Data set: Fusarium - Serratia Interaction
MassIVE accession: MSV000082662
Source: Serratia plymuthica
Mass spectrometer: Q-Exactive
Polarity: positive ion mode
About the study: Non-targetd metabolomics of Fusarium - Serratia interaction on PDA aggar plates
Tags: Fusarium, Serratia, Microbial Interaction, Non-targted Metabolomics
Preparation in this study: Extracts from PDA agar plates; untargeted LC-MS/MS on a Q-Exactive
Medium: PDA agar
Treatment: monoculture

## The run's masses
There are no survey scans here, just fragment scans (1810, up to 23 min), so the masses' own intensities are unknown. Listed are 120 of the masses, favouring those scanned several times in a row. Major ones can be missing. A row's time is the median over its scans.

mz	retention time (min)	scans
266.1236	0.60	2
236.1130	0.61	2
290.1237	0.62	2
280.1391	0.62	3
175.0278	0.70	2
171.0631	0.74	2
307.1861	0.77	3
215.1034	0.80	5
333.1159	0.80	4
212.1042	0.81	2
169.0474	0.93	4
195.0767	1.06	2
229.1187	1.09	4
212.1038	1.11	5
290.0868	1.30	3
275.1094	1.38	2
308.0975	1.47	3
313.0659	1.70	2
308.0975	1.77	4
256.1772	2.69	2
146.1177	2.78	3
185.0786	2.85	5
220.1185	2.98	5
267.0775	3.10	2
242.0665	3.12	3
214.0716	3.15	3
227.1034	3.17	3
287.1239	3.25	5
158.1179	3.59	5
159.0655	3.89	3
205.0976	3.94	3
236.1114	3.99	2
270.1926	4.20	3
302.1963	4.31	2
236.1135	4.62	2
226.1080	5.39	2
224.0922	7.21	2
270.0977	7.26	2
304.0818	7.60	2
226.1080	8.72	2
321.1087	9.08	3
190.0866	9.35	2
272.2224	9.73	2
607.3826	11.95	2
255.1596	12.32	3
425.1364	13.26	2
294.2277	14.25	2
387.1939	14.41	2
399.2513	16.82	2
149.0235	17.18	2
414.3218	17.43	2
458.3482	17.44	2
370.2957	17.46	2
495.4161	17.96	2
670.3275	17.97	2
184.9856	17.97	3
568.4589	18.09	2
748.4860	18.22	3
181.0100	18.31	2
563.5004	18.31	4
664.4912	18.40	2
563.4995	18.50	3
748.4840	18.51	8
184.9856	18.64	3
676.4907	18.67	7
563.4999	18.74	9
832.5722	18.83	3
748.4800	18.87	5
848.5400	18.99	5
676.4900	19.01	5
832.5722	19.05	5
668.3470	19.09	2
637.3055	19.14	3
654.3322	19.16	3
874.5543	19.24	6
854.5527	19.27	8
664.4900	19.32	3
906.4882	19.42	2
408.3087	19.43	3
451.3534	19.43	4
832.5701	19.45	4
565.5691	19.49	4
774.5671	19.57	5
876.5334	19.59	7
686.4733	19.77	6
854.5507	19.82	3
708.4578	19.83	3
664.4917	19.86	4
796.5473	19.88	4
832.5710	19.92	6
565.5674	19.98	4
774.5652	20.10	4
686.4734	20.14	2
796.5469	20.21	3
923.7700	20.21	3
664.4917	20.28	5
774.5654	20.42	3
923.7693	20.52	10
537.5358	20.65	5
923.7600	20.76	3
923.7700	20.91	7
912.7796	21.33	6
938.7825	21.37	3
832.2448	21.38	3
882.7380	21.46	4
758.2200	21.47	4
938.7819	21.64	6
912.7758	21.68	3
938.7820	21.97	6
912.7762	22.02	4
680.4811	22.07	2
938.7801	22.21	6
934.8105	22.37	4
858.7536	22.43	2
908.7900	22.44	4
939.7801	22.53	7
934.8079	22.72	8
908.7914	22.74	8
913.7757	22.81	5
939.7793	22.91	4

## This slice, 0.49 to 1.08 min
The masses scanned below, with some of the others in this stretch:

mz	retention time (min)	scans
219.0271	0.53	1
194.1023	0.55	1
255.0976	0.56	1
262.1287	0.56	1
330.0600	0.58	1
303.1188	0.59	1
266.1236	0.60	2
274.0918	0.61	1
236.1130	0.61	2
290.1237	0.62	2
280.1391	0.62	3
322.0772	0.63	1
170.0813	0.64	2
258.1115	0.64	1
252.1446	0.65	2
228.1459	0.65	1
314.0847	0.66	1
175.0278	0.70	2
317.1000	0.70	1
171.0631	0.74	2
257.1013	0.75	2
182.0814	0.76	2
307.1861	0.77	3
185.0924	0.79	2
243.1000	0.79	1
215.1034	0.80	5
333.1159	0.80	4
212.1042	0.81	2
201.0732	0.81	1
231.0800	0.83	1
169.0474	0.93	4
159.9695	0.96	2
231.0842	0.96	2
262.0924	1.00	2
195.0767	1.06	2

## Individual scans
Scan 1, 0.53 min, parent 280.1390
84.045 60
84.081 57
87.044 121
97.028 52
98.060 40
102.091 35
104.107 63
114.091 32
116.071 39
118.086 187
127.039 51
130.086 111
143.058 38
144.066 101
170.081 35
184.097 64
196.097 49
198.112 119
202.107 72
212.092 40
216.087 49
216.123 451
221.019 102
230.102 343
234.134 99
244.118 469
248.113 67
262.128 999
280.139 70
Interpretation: Ion C11H22NO7+, likely [M+H]+ of C11H21NO7; structure open. Estimated probability 0.99. Likely class: Carboxylic acids and derivatives.
Assigned peaks:
- 280.139 precursor
- 262.128 C11H20NO6+ (loss of H2O)
- 248.113 C10H18NO6+ (loss of CH4O)
- 244.118 C11H18NO5+ (loss of 2 H2O)
- 234.134 C10H20NO5+ (loss of CH2O2)
- 230.102 C10H16NO5+
- 216.123 C10H18NO4+ (loss of CH2O2 + H2O)
- 216.087 C9H14NO5+
- 202.107 C9H16NO4+ (loss of C2H6O3)
- 198.112 C10H16NO3+
- 196.097 C10H14NO3+
- 184.097 C9H14NO3+
- 144.066 C6H10NO3+
- 130.086 C6H12NO2+
- 127.039 C6H7O3+
- 118.086 C5H12NO2+
- 104.107 C5H14NO+
- 97.028 C5H5O2+
- 87.044 C4H7O2+
- 84.081 C5H10N+
- 84.045 C4H6NO+
Ranked candidates for C11H21NO7 [M+H]+:
- 0.10 N-(1-Deoxy-1-fructosyl)valine, CC(C)C(NCC1(O)OC(CO)C(O)C1O)C(=O)O
- 0.07 N-(1-deoxy-fructopyranos-1-yl)-valine betaine, CC(C)C(NCC1(O)OCC(O)C(O)C1O)C(=O)O
- 0.05 CC(C)C(NCC(=O)C(O)C(O)C(O)CO)C(=O)O
- 0.04 CC(C)C(NC(C=O)C(O)C(O)C(O)CO)C(=O)O
- 0.74 not listed

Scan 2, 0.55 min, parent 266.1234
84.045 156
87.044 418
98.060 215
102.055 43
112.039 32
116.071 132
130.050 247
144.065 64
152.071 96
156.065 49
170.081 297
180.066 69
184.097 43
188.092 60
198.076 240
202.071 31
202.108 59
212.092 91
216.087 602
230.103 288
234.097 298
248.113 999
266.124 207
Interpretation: Ion C10H20NO7+, likely [M+H]+ of C10H19NO7; structure open. Estimated probability 1.00.
Assigned peaks:
- 266.124 precursor
- 248.113 C10H18NO6+ (loss of H2O)
- 234.097 C9H16NO6+ (loss of CH4O)
- 230.103 C10H16NO5+ (loss of 2 H2O)
- 216.087 C9H14NO5+
- 212.092 C10H14NO4+ (loss of 3 H2O)
- 202.108 C9H16NO4+ (loss of CH2O2 + H2O)
- 198.076 C9H12NO4+
- 188.092 C8H14NO4+ (loss of C2H6O3)
- 184.097 C9H14NO3+
- 180.066 C9H10NO3+
- 170.081 C8H12NO3+
- 156.065 C7H10NO3+
- 152.071 C8H10NO2+
- 144.065 C6H10NO3+
- 130.050 C5H8NO3+
- 116.071 C5H10NO2+
- 102.055 C4H8NO2+
- 98.060 C5H8NO+
- 87.044 C4H7O2+
- 84.045 C4H6NO+
Ranked candidates for C10H19NO7 [M+H]+:
- 0.09 O=C(O)CCCC(NCC(O)C(O)CO)C(=O)O
- 0.03 1-[(3-carboxypropyl)amino]-1-deoxy-fructofuranose, O=C(O)CCCNCC1(O)OC(CO)C(O)C1O
- 0.88 not listed

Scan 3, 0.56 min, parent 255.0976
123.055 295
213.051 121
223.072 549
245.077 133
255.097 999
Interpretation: The ion is C11H15N2O5+. Estimated probability 1.00.
Assigned peaks:
- 255.097 precursor
- 223.072 C10H11N2O4+ (loss of CH4O)
- 213.051 C8H9N2O5+ (loss of C3H6)
- 123.055 C6H7N2O+

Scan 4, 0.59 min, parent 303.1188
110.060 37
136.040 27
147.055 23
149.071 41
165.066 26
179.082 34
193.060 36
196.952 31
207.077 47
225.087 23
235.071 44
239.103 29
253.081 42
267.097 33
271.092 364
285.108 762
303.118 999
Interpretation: Ion C12H19N2O7+, likely [M+H]+ of C12H18N2O7; structure open. Estimated probability 0.89.
Assigned peaks:
- 303.118 precursor
- 285.108 C12H17N2O6+ (loss of H2O)
- 271.092 C11H15N2O6+ (loss of CH4O)
- 267.097 C12H15N2O5+ (loss of 2 H2O)
- 253.081 C11H13N2O5+
- 235.071 C11H11N2O4+
- 207.077 C10H11N2O3+
- 193.060 C9H9N2O3+
- 179.082 C9H11N2O2+
- 149.071 C8H9N2O+
- 110.060 C6H8NO+

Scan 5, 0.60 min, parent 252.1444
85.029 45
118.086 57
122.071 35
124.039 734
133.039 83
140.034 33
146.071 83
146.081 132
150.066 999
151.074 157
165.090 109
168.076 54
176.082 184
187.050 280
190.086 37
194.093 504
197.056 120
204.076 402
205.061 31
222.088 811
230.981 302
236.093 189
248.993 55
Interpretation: The ion is C10H22NO6+. This scan alone may not settle the call. Some main peaks are unassigned, so the spectrum may be mixed.

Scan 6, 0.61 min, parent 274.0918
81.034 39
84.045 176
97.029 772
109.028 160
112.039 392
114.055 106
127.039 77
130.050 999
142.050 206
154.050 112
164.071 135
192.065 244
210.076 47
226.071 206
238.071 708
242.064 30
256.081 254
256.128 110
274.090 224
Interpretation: The ion is C11H16NO7+. Estimated probability 0.99. Likely class: Carboxylic acids and derivatives.
Assigned peaks:
- 274.090 precursor
- 256.081 C11H14NO6+ (loss of H2O)
- 238.071 C11H12NO5+ (loss of 2 H2O)
- 226.071 C10H12NO5+ (loss of CH4O2)
- 210.076 C10H12NO4+ (loss of CH2O2 + H2O)
- 192.065 C10H10NO3+
- 164.071 C9H10NO2+
- 154.050 C7H8NO3+
- 142.050 C6H8NO3+
- 130.050 C5H8NO3+
- 127.039 C6H7O3+
- 114.055 C5H8NO2+
- 112.039 C5H6NO2+
- 109.028 C6H5O2+
- 97.029 C5H5O2+
- 84.045 C4H6NO+
Ranked candidates for C11H17NO8 [M+H-H2O]+:
- 0.12 N-Fructosyl pyroglutamate, O=C(O)C1CCC(=O)N1CC1(O)OC(CO)C(O)C1O
- 0.07 O=C(O)C1CCC(=O)N1CC1(O)OCC(O)C(O)C1O
- 0.04 O=C(CN1C(=O)CCC1C(=O)O)C(O)C(O)C(O)CO
- 0.77 not listed

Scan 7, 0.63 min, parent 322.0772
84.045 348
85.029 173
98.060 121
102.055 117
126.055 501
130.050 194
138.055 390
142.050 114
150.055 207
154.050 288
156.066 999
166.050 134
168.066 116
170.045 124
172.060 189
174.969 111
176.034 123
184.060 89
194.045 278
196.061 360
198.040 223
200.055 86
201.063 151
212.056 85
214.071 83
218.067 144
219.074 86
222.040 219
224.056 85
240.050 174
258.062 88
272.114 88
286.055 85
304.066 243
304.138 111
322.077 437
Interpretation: Ion C11H16NO10+, likely [M+H]+ of C11H15NO10; structure open. Estimated probability 0.78. Likely class: Carboxylic acids and derivatives.
Assigned peaks:
- 322.077 precursor
- 304.066 C11H14NO9+ (loss of H2O)
- 286.055 C11H12NO8+ (loss of 2 H2O)
- 258.062 C10H12NO7+ (loss of CH2O2 + H2O)
- 240.050 C10H10NO6+
- 224.056 C10H10NO5+
- 222.040 C10H8NO5+
- 218.067 C8H12NO6+
- 214.071 C9H12NO5+
- 212.056 C9H10NO5+
- 201.063 C8H11NO5+•
- 200.055 C8H10NO5+
- 198.040 C8H8NO5+
- 196.061 C9H10NO4+
- 194.045 C9H8NO4+
- 184.060 C8H10NO4+
- 176.034 C9H6NO3+
- 172.060 C7H10NO4+
- 170.045 C7H8NO4+
- 168.066 C8H10NO3+
- 166.050 C8H8NO3+
- 156.066 C7H10NO3+
- 154.050 C7H8NO3+
- 150.055 C8H8NO2+
- 142.050 C6H8NO3+
- 138.055 C7H8NO2+
- 130.050 C5H8NO3+
- 126.055 C6H8NO2+
- 102.055 C4H8NO2+
- 98.060 C5H8NO+
- 85.029 C4H5O2+
- 84.045 C4H6NO+
Ranked candidates for C11H15NO10 [M+H]+:
- 0.13 O=C(O)CCC(NC(CC(C(=O)O)C(=O)O)C(=O)O)C(=O)O (in silico)
- 0.09 O=C(O)CCC(NC(=O)CC(O)(CC(=O)O)C(=O)O)C(=O)O
- 0.78 not listed

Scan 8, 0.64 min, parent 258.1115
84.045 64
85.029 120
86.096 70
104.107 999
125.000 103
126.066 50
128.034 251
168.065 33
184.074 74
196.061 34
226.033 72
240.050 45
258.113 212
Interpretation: The ion is C8H21NO6P+. Estimated probability 0.96.
Assigned peaks:
- 258.113 precursor
- 184.074 C5H15NO4P+ (loss of C3H6O2)
- 128.034 C5H6NO3+
- 125.000 C2H6O4P+
- 104.107 C5H14NO+
- 86.096 C5H12N+
- 85.029 C4H5O2+
- 84.045 C4H6NO+

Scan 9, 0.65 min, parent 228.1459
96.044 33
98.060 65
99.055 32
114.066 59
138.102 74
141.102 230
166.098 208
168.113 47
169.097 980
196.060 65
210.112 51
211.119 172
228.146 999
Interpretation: Ion C9H18N5O2+, likely [M+H]+ of C9H17N5O2; structure open. Estimated probability 0.96.
Assigned peaks:
- 228.146 precursor
- 211.119 C9H15N4O2+ (loss of NH3)
- 169.097 C8H13N2O2+ (loss of CH5N3)
- 168.113 C8H14N3O+ (loss of CH4N2O)
- 166.098 C8H12N3O+ (loss of CH6N2O)
- 141.102 C7H13N2O+ (loss of C2H5N3O)
- 138.102 C7H12N3+ (loss of C2H6N2O2)
- 114.066 C4H8N3O+
- 98.060 C5H8NO+

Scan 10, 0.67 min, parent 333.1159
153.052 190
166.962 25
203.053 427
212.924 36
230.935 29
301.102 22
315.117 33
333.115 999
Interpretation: Ion C12H22NaO9+, likely [M+Na]+ of C12H22O9; structure open. Estimated probability 0.99.
Assigned peaks:
- 333.115 precursor
- 203.053 C6H12NaO6+
- 153.052 C6H10NaO3+

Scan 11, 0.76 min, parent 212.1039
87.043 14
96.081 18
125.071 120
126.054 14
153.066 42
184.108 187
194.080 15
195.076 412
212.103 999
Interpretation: The ion is C9H14N3O3+. Estimated probability 1.00.
Assigned peaks:
- 212.103 precursor
- 195.076 C9H11N2O3+ (loss of NH3)
- 184.108 C8H14N3O2+ (loss of CO)
- 153.066 C7H9N2O2+ (loss of C2H5NO)
- 125.071 C6H9N2O+ (loss of C3H5NO2)
- 96.081 C6H10N+

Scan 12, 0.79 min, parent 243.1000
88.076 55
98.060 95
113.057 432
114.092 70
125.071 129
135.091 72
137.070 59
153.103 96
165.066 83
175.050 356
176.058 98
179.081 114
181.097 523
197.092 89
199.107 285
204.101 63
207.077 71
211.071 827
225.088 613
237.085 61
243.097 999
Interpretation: Small ions: 153.103 C8H13N2O+, 135.091 C8H11N2+, 114.092 C6H12NO+, 98.060 C5H8NO+, 88.076 C4H10NO+.

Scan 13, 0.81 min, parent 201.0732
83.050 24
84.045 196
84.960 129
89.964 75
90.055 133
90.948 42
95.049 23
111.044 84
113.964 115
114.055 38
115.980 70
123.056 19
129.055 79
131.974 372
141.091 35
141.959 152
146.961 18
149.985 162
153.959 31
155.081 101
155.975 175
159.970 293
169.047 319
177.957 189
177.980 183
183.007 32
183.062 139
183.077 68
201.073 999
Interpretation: Tentative composition C7H14NaO5+. This spectrum alone may not be enough to confirm it. Some main peaks are unassigned, so the spectrum may be mixed.

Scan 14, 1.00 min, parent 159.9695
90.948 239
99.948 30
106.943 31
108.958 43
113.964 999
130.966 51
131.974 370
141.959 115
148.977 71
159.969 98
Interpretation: Reads as inorganic or metal-containing ion. Estimated probability 0.80.

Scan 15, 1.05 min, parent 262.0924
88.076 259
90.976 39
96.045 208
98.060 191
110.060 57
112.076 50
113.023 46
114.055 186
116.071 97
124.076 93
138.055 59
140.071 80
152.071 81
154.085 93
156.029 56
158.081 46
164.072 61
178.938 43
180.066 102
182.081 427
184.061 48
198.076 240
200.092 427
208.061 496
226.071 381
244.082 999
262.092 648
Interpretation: The ion is C10H16NO7+. Estimated probability 1.00.
Assigned peaks:
- 262.092 precursor
- 244.082 C10H14NO6+ (loss of H2O)
- 226.071 C10H12NO5+ (loss of 2 H2O)
- 208.061 C10H10NO4+ (loss of 3 H2O)
- 200.092 C9H14NO4+ (loss of CH2O3)
- 198.076 C9H12NO4+ (loss of CH2O2 + H2O)
- 184.061 C8H10NO4+ (loss of C2H6O3)
- 182.081 C9H12NO3+ (loss of CH4O4)
- 180.066 C9H10NO3+
- 164.072 C9H10NO2+
- 158.081 C7H12NO3+
- 156.029 C6H6NO4+
- 154.085 C8H12NO2+
- 152.071 C8H10NO2+
- 140.071 C7H10NO2+
- 138.055 C7H8NO2+
- 124.076 C7H10NO+
- 116.071 C5H10NO2+
- 114.055 C5H8NO2+
- 113.023 C5H5O3+
- 112.076 C6H10NO+
- 110.060 C6H8NO+
- 98.060 C5H8NO+
- 96.045 C5H6NO+
- 88.076 C4H10NO+

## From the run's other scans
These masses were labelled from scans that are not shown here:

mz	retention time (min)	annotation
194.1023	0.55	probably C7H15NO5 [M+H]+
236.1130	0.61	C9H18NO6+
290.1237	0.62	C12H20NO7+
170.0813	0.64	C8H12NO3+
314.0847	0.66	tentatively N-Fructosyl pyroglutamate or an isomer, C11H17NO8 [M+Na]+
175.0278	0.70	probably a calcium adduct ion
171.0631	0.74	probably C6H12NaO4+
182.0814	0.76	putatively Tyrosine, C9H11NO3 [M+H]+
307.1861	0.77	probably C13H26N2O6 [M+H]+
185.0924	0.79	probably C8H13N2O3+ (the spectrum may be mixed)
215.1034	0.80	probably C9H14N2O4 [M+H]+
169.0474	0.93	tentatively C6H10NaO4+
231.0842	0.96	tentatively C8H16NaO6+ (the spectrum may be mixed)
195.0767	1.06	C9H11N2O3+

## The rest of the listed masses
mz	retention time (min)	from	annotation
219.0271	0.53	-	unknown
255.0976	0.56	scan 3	C11H15N2O5+
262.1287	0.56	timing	probably [M+H-H2O]+ of the molecule that gives 280.1391 (C11H21NO7)
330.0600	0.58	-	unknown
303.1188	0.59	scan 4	probably C12H18N2O7 [M+H]+
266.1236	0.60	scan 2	probably C10H19NO7 [M+H]+
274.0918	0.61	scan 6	C11H16NO7+
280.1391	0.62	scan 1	probably C11H21NO7 [M+H]+
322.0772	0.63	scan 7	probably C11H15NO10 [M+H]+
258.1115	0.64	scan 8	C8H21NO6P+
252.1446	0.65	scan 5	probably C10H22NO6+ (the spectrum may be mixed)
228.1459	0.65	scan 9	probably C9H17N5O2 [M+H]+
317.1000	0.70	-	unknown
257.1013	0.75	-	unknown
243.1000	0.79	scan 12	unknown
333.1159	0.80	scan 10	probably C12H22O9 [M+Na]+
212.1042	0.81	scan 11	C9H14N3O3+
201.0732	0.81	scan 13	tentatively C7H14NaO5+ (the spectrum may be mixed)
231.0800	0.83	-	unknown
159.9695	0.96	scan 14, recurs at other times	probably an inorganic or metal-containing ion (perhaps background, or a peak's tail)
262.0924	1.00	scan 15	C10H16NO7+

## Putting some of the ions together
- At 0.62 min, 2 masses probably come from one molecule, C11H21NO7: 280.1391 [M+H]+ and 262.1287 [M+H-H2O]+.